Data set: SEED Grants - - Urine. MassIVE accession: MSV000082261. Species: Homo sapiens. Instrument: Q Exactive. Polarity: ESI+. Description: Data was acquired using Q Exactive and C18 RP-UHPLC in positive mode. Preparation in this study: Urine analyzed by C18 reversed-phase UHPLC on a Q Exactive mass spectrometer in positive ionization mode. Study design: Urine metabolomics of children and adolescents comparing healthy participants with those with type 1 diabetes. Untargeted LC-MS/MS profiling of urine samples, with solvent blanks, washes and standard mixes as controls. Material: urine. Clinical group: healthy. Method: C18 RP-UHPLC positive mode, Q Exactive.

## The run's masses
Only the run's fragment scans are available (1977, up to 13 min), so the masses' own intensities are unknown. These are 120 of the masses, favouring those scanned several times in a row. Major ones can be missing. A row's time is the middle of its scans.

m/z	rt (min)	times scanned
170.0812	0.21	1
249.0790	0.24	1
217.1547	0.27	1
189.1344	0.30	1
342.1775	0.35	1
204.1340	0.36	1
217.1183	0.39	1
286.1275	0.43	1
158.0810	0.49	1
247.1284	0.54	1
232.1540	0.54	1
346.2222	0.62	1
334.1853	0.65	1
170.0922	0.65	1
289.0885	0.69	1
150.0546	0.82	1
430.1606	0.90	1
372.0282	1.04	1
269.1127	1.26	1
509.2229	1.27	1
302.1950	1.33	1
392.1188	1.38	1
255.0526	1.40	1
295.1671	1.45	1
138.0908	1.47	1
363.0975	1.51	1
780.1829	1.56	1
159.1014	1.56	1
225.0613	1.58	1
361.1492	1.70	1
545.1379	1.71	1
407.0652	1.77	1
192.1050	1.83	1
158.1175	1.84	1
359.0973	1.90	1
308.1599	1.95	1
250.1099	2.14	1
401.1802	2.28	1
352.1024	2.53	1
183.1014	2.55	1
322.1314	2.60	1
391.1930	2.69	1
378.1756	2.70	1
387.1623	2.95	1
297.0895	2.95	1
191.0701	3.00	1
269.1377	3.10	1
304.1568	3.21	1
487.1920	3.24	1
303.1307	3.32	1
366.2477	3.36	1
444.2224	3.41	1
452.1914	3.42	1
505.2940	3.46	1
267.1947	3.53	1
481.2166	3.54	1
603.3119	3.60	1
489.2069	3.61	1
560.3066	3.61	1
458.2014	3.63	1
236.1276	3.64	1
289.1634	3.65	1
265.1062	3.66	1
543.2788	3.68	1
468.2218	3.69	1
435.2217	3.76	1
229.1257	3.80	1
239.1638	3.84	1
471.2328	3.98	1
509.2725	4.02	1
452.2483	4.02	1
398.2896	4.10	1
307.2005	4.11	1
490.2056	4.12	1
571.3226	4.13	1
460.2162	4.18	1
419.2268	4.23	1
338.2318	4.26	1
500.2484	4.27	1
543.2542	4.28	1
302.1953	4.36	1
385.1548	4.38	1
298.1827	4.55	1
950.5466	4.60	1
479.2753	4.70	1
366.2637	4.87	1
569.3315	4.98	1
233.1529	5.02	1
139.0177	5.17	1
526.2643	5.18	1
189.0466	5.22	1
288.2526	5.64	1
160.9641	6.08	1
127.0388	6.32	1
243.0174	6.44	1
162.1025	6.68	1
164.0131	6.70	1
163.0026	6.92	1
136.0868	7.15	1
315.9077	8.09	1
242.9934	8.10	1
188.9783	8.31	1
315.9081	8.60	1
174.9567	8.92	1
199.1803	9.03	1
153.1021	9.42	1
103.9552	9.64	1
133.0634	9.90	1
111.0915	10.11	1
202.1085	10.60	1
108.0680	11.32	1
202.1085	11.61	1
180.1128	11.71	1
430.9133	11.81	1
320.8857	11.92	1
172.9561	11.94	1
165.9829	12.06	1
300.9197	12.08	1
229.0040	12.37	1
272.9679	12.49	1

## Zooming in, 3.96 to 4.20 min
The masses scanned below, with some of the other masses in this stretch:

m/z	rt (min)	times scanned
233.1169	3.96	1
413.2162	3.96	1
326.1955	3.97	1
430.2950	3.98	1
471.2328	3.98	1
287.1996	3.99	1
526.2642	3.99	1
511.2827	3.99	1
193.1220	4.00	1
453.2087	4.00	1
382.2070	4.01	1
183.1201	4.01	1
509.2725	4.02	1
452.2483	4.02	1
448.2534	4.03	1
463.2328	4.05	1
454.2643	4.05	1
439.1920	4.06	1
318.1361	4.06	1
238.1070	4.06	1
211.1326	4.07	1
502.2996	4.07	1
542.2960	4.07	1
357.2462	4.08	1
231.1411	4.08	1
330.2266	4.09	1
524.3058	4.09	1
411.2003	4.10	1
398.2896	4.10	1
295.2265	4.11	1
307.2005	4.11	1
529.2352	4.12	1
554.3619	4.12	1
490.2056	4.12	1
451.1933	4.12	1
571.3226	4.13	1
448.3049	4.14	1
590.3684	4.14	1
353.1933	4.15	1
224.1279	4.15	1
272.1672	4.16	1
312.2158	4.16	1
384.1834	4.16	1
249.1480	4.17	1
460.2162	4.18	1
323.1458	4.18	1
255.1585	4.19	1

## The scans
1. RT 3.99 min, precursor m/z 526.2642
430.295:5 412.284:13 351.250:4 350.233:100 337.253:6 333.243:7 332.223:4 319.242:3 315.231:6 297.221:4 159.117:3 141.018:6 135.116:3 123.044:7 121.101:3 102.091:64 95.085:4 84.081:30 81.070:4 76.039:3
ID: Tentative composition C26H40NO10+. Another ion of the same compound would help confirm this.
Assigned peaks:
  350.233 C20H32NO4+
  337.253 C24H33O+
  333.243 C21H33O3+
  315.231 C21H31O2+
  141.018 C6H5O4+
  123.044 C7H7O2+
  102.091 C5H12NO+
  84.081 C5H10N+
  81.070 C6H9+

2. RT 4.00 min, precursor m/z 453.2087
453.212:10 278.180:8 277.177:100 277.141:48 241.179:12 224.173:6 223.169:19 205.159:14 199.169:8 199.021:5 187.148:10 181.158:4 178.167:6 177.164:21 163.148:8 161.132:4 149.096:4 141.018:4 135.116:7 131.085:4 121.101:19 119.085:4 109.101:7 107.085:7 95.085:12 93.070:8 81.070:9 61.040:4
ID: C21H34NaO9+; most likely C21H34O9 as [M+Na]+. No structure assigned.
Assigned peaks:
  453.212 C21H34NaO9+ (precursor)
  277.177 C15H26NaO3+
  277.141 C14H22NaO4+
  241.179 C14H25O3+
  223.169 C14H23O2+
  205.159 C14H21O+
  199.169 C12H23O2+
  199.021 C6H8NaO6+
  187.148 C14H19+
  181.158 C12H21O+
  177.164 C13H21+
  163.148 C12H19+
  149.096 C10H13O+
  135.116 C10H15+
  131.085 C10H11+
  121.101 C9H13+
  109.101 C8H13+
  107.085 C8H11+
  95.085 C7H11+
  93.070 C7H9+
  81.070 C6H9+

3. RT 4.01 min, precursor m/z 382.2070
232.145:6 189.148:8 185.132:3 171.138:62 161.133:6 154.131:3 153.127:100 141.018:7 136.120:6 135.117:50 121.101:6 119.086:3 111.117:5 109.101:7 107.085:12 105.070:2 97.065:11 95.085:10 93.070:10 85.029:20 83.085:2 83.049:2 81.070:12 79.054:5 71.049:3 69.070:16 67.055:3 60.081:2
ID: C16H32NO9+; most likely C16H28O9 as [M+NH4]+. No structure assigned.
Assigned peaks:
  189.148 C10H21O3+
  171.138 C10H19O2+
  161.133 C12H17+
  153.127 C10H17O+
  141.018 C6H5O4+
  135.117 C10H15+
  121.101 C9H13+
  111.117 C8H15+
  109.101 C8H13+
  107.085 C8H11+
  97.065 C6H9O+
  95.085 C7H11+
  93.070 C7H9+
  85.029 C4H5O2+
  81.070 C6H9+
  79.054 C6H7+
  69.070 C5H9+

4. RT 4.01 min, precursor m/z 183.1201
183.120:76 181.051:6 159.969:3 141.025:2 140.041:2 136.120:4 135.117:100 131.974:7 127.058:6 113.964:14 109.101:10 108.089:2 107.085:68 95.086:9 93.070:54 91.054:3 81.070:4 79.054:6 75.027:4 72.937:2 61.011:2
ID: C11H19S+; most likely C11H18S as [M+H]+. No structure assigned.
Assigned peaks:
  183.120 C11H19S+ (precursor)
  135.117 C10H15+ loss of CH4S
  127.058 C7H11S+ loss of C4H8
  109.101 C8H13+ loss of C3H6S
  107.085 C8H11+ loss of C3H8S
  95.086 C7H11+ loss of C4H8S
  93.070 C7H9+ loss of C4H10S
  79.054 C6H7+

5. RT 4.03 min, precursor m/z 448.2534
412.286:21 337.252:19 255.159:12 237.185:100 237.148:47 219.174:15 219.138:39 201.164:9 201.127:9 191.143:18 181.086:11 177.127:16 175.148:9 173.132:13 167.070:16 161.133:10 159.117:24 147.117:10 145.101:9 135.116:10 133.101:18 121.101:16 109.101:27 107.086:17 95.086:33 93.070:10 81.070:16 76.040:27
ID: Appears at about the same time as scan 2, and together they fit one molecule, C21H34O9, as [M+Na]+ there and [M+NH4]+ here. That would make the ion C21H38NO9+.
Assigned peaks:
  255.159 C14H23O4+
  237.185 C15H25O2+
  237.148 C14H21O3+
  219.174 C15H23O+
  219.138 C14H19O2+
  201.164 C15H21+
  201.127 C14H17O+
  191.143 C13H19O+
  181.086 C10H13O3+
  177.127 C12H17O+
  175.148 C13H19+
  173.132 C13H17+
  167.070 C9H11O3+
  161.133 C12H17+
  159.117 C12H15+
  147.117 C11H15+
  145.101 C11H13+
  135.116 C10H15+
  133.101 C10H13+
  121.101 C9H13+
  109.101 C8H13+
  107.086 C8H11+
  95.086 C7H11+
  93.070 C7H9+
  81.070 C6H9+

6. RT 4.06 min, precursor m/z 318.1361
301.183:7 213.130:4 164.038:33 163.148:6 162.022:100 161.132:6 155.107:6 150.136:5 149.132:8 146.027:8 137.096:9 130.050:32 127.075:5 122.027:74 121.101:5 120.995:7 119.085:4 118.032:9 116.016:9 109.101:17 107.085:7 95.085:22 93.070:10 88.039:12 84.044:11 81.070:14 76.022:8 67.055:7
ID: Tentative composition C14H24NO5S+.
Assigned peaks:
  213.130 C12H21OS+
  164.038 C5H10NO3S+
  163.148 C12H19+
  162.022 C5H8NO3S+
  161.132 C12H17+
  155.107 C9H15O2+
  149.132 C11H17+
  146.027 C5H8NO2S+
  137.096 C9H13O+
  130.050 C5H8NO3+
  127.075 C7H11O2+
  122.027 C3H8NO2S+
  121.101 C9H13+
  120.995 C3H5O3S+
  119.085 C9H11+
  118.032 C4H8NOS+
  116.016 C4H6NOS+
  109.101 C8H13+
  107.085 C8H11+
  95.085 C7H11+
  93.070 C7H9+
  88.039 C3H6NO2+
  84.044 C4H6NO+
  81.070 C6H9+
  76.022 C2H6NS+
  67.055 C5H7+

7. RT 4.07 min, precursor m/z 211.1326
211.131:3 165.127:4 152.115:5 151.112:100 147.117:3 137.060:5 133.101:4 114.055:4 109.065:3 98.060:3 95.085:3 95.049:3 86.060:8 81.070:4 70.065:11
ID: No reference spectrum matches. No confident formula. Neutral losses: C2H4O2 to 151.112. By mass alone: 151.112 C10H15O+.

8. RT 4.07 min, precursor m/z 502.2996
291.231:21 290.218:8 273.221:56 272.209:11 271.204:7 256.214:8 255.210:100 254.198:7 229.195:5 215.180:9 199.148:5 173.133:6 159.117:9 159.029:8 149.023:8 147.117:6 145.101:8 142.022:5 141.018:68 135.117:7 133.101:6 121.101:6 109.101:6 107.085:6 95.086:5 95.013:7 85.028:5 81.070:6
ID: C25H44NO9+; most likely C25H40O9 as [M+NH4]+. No structure assigned. Class: Steroids and steroid derivatives.
Assigned peaks:
  291.231 C19H31O2+
  273.221 C19H29O+
  271.204 C19H27O+
  255.210 C19H27+
  229.195 C17H25+
  215.180 C16H23+
  199.148 C15H19+
  173.133 C13H17+
  159.117 C12H15+
  159.029 C6H7O5+
  149.023 C8H5O3+
  147.117 C11H15+
  145.101 C11H13+
  141.018 C6H5O4+
  135.117 C10H15+
  133.101 C10H13+
  121.101 C9H13+
  109.101 C8H13+
  107.085 C8H11+
  95.086 C7H11+
  95.013 C5H3O2+
  85.028 C4H5O2+
  81.070 C6H9+

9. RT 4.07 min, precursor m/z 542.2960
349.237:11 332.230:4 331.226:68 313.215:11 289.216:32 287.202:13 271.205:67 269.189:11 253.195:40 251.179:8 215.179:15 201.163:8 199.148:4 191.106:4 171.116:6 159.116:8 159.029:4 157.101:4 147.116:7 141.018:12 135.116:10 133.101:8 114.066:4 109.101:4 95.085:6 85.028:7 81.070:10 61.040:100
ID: C27H44NO10+; most likely C27H40O10 as [M+NH4]+. No structure assigned.
Chance of each structure for C27H40O10 [M+NH4]+:
  7% CC12CC(=O)C3C(CCC4CC(O)CCC43C)C1CCC2C(=O)COC1OC(C(=O)O)C(O)C(O)C1O
  6% CC12CC(=O)C3C(CCC4CC(OC5OC(C(=O)O)C(O)C(O)C5O)CCC43C)C1CCC2C(=O)CO
  87% something else
Assigned peaks:
  349.237 C21H33O4+
  331.226 C21H31O3+
  313.215 C21H29O2+
  289.216 C19H29O2+
  271.205 C19H27O+
  269.189 C19H25O+
  253.195 C19H25+
  251.179 C19H23+
  215.179 C16H23+
  201.163 C15H21+
  199.148 C15H19+
  171.116 C13H15+
  159.116 C12H15+
  159.029 C6H7O5+
  157.101 C12H13+
  147.116 C11H15+
  141.018 C6H5O4+
  135.116 C10H15+
  133.101 C10H13+
  95.085 C7H11+
  85.028 C4H5O2+
  81.070 C6H9+

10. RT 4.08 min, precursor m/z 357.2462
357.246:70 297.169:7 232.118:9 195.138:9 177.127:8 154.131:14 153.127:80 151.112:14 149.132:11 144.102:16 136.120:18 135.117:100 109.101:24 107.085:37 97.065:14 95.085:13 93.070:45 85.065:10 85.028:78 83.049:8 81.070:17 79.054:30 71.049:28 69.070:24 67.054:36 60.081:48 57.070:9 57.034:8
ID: Tentative composition C19H34NO5+. What was isolated is the M+1 isotope of that ion.

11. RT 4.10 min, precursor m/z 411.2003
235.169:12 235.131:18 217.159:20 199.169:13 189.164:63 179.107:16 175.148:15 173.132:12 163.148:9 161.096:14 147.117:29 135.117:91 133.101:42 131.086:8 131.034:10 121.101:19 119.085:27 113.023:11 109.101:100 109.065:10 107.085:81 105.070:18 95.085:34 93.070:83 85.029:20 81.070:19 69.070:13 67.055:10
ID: Tentative composition C21H31O8+.
Assigned peaks:
  235.169 C15H23O2+
  217.159 C15H21O+
  199.169 C12H23O2+
  189.164 C14H21+
  179.107 C11H15O2+
  175.148 C13H19+
  173.132 C13H17+
  163.148 C12H19+
  161.096 C11H13O+
  147.117 C11H15+
  135.117 C10H15+
  133.101 C10H13+
  131.086 C10H11+
  131.034 C5H7O4+
  121.101 C9H13+
  119.085 C9H11+
  113.023 C5H5O3+
  109.101 C8H13+
  109.065 C7H9O+
  107.085 C8H11+
  105.070 C8H9+
  95.085 C7H11+
  93.070 C7H9+
  85.029 C4H5O2+
  81.070 C6H9+
  69.070 C5H9+
  67.055 C5H7+

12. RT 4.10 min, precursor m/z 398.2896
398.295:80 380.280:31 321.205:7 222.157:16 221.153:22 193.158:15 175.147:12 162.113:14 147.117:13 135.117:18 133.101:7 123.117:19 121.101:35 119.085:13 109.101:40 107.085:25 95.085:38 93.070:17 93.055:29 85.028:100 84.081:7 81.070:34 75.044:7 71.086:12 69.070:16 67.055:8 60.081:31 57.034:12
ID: Lipid: CAR 15:2;O (C22H39NO5, [M+H]+).
Assigned peaks:
  398.295 C22H40NO5+ (precursor)
  380.280 C22H38NO4+ loss of H2O
  321.205 C19H29O4+
  221.153 C14H21O2+
  193.158 C13H21O+
  175.147 C13H19+
  162.113 C7H16NO3+
  147.117 C11H15+
  135.117 C10H15+
  133.101 C10H13+
  123.117 C9H15+
  121.101 C9H13+
  119.085 C9H11+
  109.101 C8H13+
  107.085 C8H11+
  95.085 C7H11+
  93.070 C7H9+
  93.055 C3H9O3+
  85.028 C4H5O2+
  84.081 C5H10N+
  81.070 C6H9+
  75.044 C3H7O2+
  71.086 C5H11+
  69.070 C5H9+
  67.055 C5H7+
  60.081 C3H10N+
  57.034 C3H5O+

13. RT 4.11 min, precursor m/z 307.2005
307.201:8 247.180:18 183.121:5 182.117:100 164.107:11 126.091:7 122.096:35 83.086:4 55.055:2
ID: Tentative composition C17H27N2O3+.
Assigned peaks:
  307.201 C17H27N2O3+ (precursor)
  247.180 C15H23N2O+ loss of C2H4O2
  182.117 C10H16NO2+
  164.107 C10H14NO+
  126.091 C7H12NO+
  122.096 C8H12N+
  83.086 C6H11+

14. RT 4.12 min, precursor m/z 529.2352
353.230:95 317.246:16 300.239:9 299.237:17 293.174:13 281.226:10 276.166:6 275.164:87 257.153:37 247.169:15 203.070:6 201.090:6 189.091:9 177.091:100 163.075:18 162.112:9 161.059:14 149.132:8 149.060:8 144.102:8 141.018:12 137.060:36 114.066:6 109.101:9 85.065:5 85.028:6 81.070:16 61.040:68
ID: Appears at about the same time as scan 8, and the two masses fit one molecule, C25H40O9, as [M+NH4]+ there and [M+2Na-H]+ here. Going by this scan only: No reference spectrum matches. Ranked ion formulas (unconfirmed): C28H37N2O6S+, score 0.09. By mass alone: 162.112 C7H16NO3+, 149.132 C11H17+, 144.102 C7H14NO2+, 114.066 C4H8N3O+, 109.101 C8H13+, 85.065 C5H9O+, 85.028 C4H5O2+, 81.070 C6H9+.

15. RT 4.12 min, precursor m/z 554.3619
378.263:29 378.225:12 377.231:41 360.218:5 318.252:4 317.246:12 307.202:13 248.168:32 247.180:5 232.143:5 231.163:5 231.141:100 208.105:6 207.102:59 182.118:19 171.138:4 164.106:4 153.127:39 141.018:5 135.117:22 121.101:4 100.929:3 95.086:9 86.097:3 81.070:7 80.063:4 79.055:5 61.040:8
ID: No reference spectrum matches. No confident formula. By mass alone: 153.127 C10H17O+, 135.117 C10H15+, 95.086 C7H11+, 81.070 C6H9+, 79.055 C6H7+.

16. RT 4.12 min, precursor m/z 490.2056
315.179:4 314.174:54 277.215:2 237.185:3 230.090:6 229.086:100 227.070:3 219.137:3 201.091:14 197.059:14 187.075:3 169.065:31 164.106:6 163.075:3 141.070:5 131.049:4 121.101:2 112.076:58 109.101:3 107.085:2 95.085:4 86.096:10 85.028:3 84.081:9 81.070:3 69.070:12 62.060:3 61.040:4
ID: C25H32NO9+; most likely C25H31NO9 as [M+H]+. No structure assigned. Class: Organooxygen compounds.
Chance of each structure for C25H31NO9 [M+H]+:
  15% COc1cc(C=CC=CC=CC(=O)N2CCCCC2)ccc1OC1OC(C(=O)O)C(O)C(O)C1O (in silico)
  85% something else
Assigned peaks:
  314.174 C19H24NO3+
  229.086 C14H13O3+
  201.091 C13H13O2+
  197.059 C13H9O2+
  169.065 C12H9O+
  164.106 C10H14NO+
  141.070 C11H9+
  131.049 C9H7O+
  112.076 C6H10NO+
  95.085 C7H11+
  86.096 C5H12N+
  84.081 C5H10N+
  69.070 C5H9+

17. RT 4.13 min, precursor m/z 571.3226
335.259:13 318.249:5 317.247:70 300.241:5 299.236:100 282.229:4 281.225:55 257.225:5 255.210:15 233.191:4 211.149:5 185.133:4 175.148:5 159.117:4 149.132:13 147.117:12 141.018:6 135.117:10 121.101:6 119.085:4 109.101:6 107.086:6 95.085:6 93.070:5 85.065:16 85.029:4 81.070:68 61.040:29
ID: Tentative composition C28H47N2O10+. Another ion of the same compound would help confirm this.
Assigned peaks:
  335.259 C21H35O3+
  317.247 C21H33O2+
  299.236 C21H31O+
  281.225 C21H29+
  255.210 C19H27+
  211.149 C16H19+
  175.148 C13H19+
  149.132 C11H17+
  147.117 C11H15+
  141.018 C6H5O4+
  135.117 C10H15+
  121.101 C9H13+
  119.085 C9H11+
  109.101 C8H13+
  107.086 C8H11+
  95.085 C7H11+
  93.070 C7H9+
  85.065 C5H9O+
  85.029 C4H5O2+
  81.070 C6H9+

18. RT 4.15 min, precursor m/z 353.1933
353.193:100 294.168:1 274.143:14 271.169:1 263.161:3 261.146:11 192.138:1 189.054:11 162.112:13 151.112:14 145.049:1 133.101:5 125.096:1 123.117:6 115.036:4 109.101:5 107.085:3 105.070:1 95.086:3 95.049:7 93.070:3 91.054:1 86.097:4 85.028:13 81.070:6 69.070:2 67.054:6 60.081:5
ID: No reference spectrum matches. No confident formula. By mass alone: 162.112 C7H16NO3+, 151.112 C10H15O+, 133.101 C10H13+, 125.096 C8H13O+, 123.117 C9H15+, 109.101 C8H13+, 107.085 C8H11+, 105.070 C8H9+, 95.086 C7H11+, 95.049 C6H7O+, 93.070 C7H9+, 91.054 C7H7+, 86.097 C5H12N+, 85.028 C4H5O2+, 81.070 C6H9+, 69.070 C5H9+, 67.054 C5H7+, 60.081 C3H10N+. Commonly read as 86.097 (leucine or isoleucine immonium), 85.028 (the acylcarnitine marker), though other structures fit.

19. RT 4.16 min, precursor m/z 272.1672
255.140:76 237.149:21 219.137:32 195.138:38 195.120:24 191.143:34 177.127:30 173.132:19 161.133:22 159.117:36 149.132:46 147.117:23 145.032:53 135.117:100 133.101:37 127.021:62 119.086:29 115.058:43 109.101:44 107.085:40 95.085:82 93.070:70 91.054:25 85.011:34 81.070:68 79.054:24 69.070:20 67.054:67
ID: Ion formula C14H26NO2S+; adduct and structure open. A better scan would help confirm this.
Assigned peaks:
  195.138 C12H19O2+ loss of C2H7NS
  195.120 C12H19S+ loss of C2H7NO2
  191.143 C13H19O+
  177.127 C12H17O+
  173.132 C13H17+
  161.133 C12H17+
  159.117 C12H15+
  149.132 C11H17+
  147.117 C11H15+
  145.032 C6H9O2S+
  135.117 C10H15+
  133.101 C10H13+
  127.021 C6H7OS+
  119.086 C9H11+
  115.058 C6H11S+
  109.101 C8H13+
  107.085 C8H11+
  95.085 C7H11+
  93.070 C7H9+
  91.054 C7H7+
  85.011 C4H5S+
  81.070 C6H9+
  79.054 C6H7+
  69.070 C5H9+
  67.054 C5H7+

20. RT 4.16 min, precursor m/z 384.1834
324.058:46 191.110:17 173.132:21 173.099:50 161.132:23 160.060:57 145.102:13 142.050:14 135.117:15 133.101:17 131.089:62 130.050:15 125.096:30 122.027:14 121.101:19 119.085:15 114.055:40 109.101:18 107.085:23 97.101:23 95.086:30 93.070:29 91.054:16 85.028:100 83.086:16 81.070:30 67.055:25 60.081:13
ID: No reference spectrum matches. Ranked ion formulas (unconfirmed): C19H30NO5S+, score 0.78. Top candidate: [M+H]+ of C19H29NO5S. Assuming C19H30NO5S+: peaks explained: 191.110 C9H19O2S+, 173.132 C13H17+, 173.099 C9H17OS+, 161.132 C12H17+, 160.060 C6H10NO4+, 142.050 C6H8NO3+, 135.117 C10H15+, 133.101 C10H13+, 131.089 C7H15S+, 130.050 C5H8NO3+, 125.096 C8H13O+, 122.027 C3H8NO2S+, 121.101 C9H13+, 119.085 C9H11+, 114.055 C5H8NO2+, 109.101 C8H13+, 107.085 C8H11+, 97.101 C7H13+, 95.086 C7H11+, 93.070 C7H9+, 91.054 C7H7+, 85.028 C4H5O2+, 83.086 C6H11+, 81.070 C6H9+, 67.055 C5H7+, 60.081 C3H10N+.

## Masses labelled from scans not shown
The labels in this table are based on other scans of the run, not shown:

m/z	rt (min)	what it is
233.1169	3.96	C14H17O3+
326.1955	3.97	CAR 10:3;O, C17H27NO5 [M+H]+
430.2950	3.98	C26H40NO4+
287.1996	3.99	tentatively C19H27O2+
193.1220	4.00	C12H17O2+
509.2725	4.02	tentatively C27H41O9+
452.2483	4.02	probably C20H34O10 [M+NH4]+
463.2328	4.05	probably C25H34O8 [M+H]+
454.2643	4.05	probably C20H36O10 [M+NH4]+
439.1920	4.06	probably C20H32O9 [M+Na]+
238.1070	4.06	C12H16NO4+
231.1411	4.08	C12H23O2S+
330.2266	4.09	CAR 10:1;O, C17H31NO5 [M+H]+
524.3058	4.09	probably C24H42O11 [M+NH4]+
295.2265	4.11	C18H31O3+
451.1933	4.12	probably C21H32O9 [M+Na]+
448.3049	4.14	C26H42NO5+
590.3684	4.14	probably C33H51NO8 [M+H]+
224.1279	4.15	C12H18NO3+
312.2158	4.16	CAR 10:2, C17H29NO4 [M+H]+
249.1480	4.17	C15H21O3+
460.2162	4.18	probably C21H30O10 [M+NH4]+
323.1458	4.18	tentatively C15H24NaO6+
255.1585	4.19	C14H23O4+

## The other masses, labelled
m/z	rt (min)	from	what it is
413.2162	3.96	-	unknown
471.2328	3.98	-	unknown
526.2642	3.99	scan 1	tentatively C26H40NO10+
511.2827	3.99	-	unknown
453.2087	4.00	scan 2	probably C21H34O9 [M+Na]+
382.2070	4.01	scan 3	probably C16H28O9 [M+NH4]+
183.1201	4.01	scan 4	probably C11H18S [M+H]+
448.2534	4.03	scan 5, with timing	probably [M+NH4]+ of the molecule that gives 453.2087 (C21H34O9)
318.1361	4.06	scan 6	tentatively C14H24NO5S+
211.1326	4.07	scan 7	unknown
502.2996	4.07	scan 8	probably C25H40O9 [M+NH4]+
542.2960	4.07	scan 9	probably C27H40O10 [M+NH4]+
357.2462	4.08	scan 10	perhaps an isotope peak of C19H34NO5+
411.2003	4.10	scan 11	tentatively C21H31O8+
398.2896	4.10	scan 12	CAR 15:2;O, C22H39NO5 [M+H]+
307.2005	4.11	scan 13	tentatively C17H27N2O3+
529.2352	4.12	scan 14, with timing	probably [M+2Na-H]+ of the molecule that gives 502.2996 (C25H40O9)
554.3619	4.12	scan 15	unknown
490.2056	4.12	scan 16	probably C25H31NO9 [M+H]+
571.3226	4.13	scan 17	tentatively C28H47N2O10+
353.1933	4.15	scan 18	unknown
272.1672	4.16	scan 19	probably C14H26NO2S+
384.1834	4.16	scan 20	unknown

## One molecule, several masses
- At 4.00 min, 2 masses probably come from one molecule, C21H34O9: 453.2087 [M+Na]+ and 448.2534 [M+NH4]+.
- At 4.07 min, 2 masses probably come from one molecule, C25H40O9: 502.2996 [M+NH4]+ and 529.2352 [M+2Na-H]+.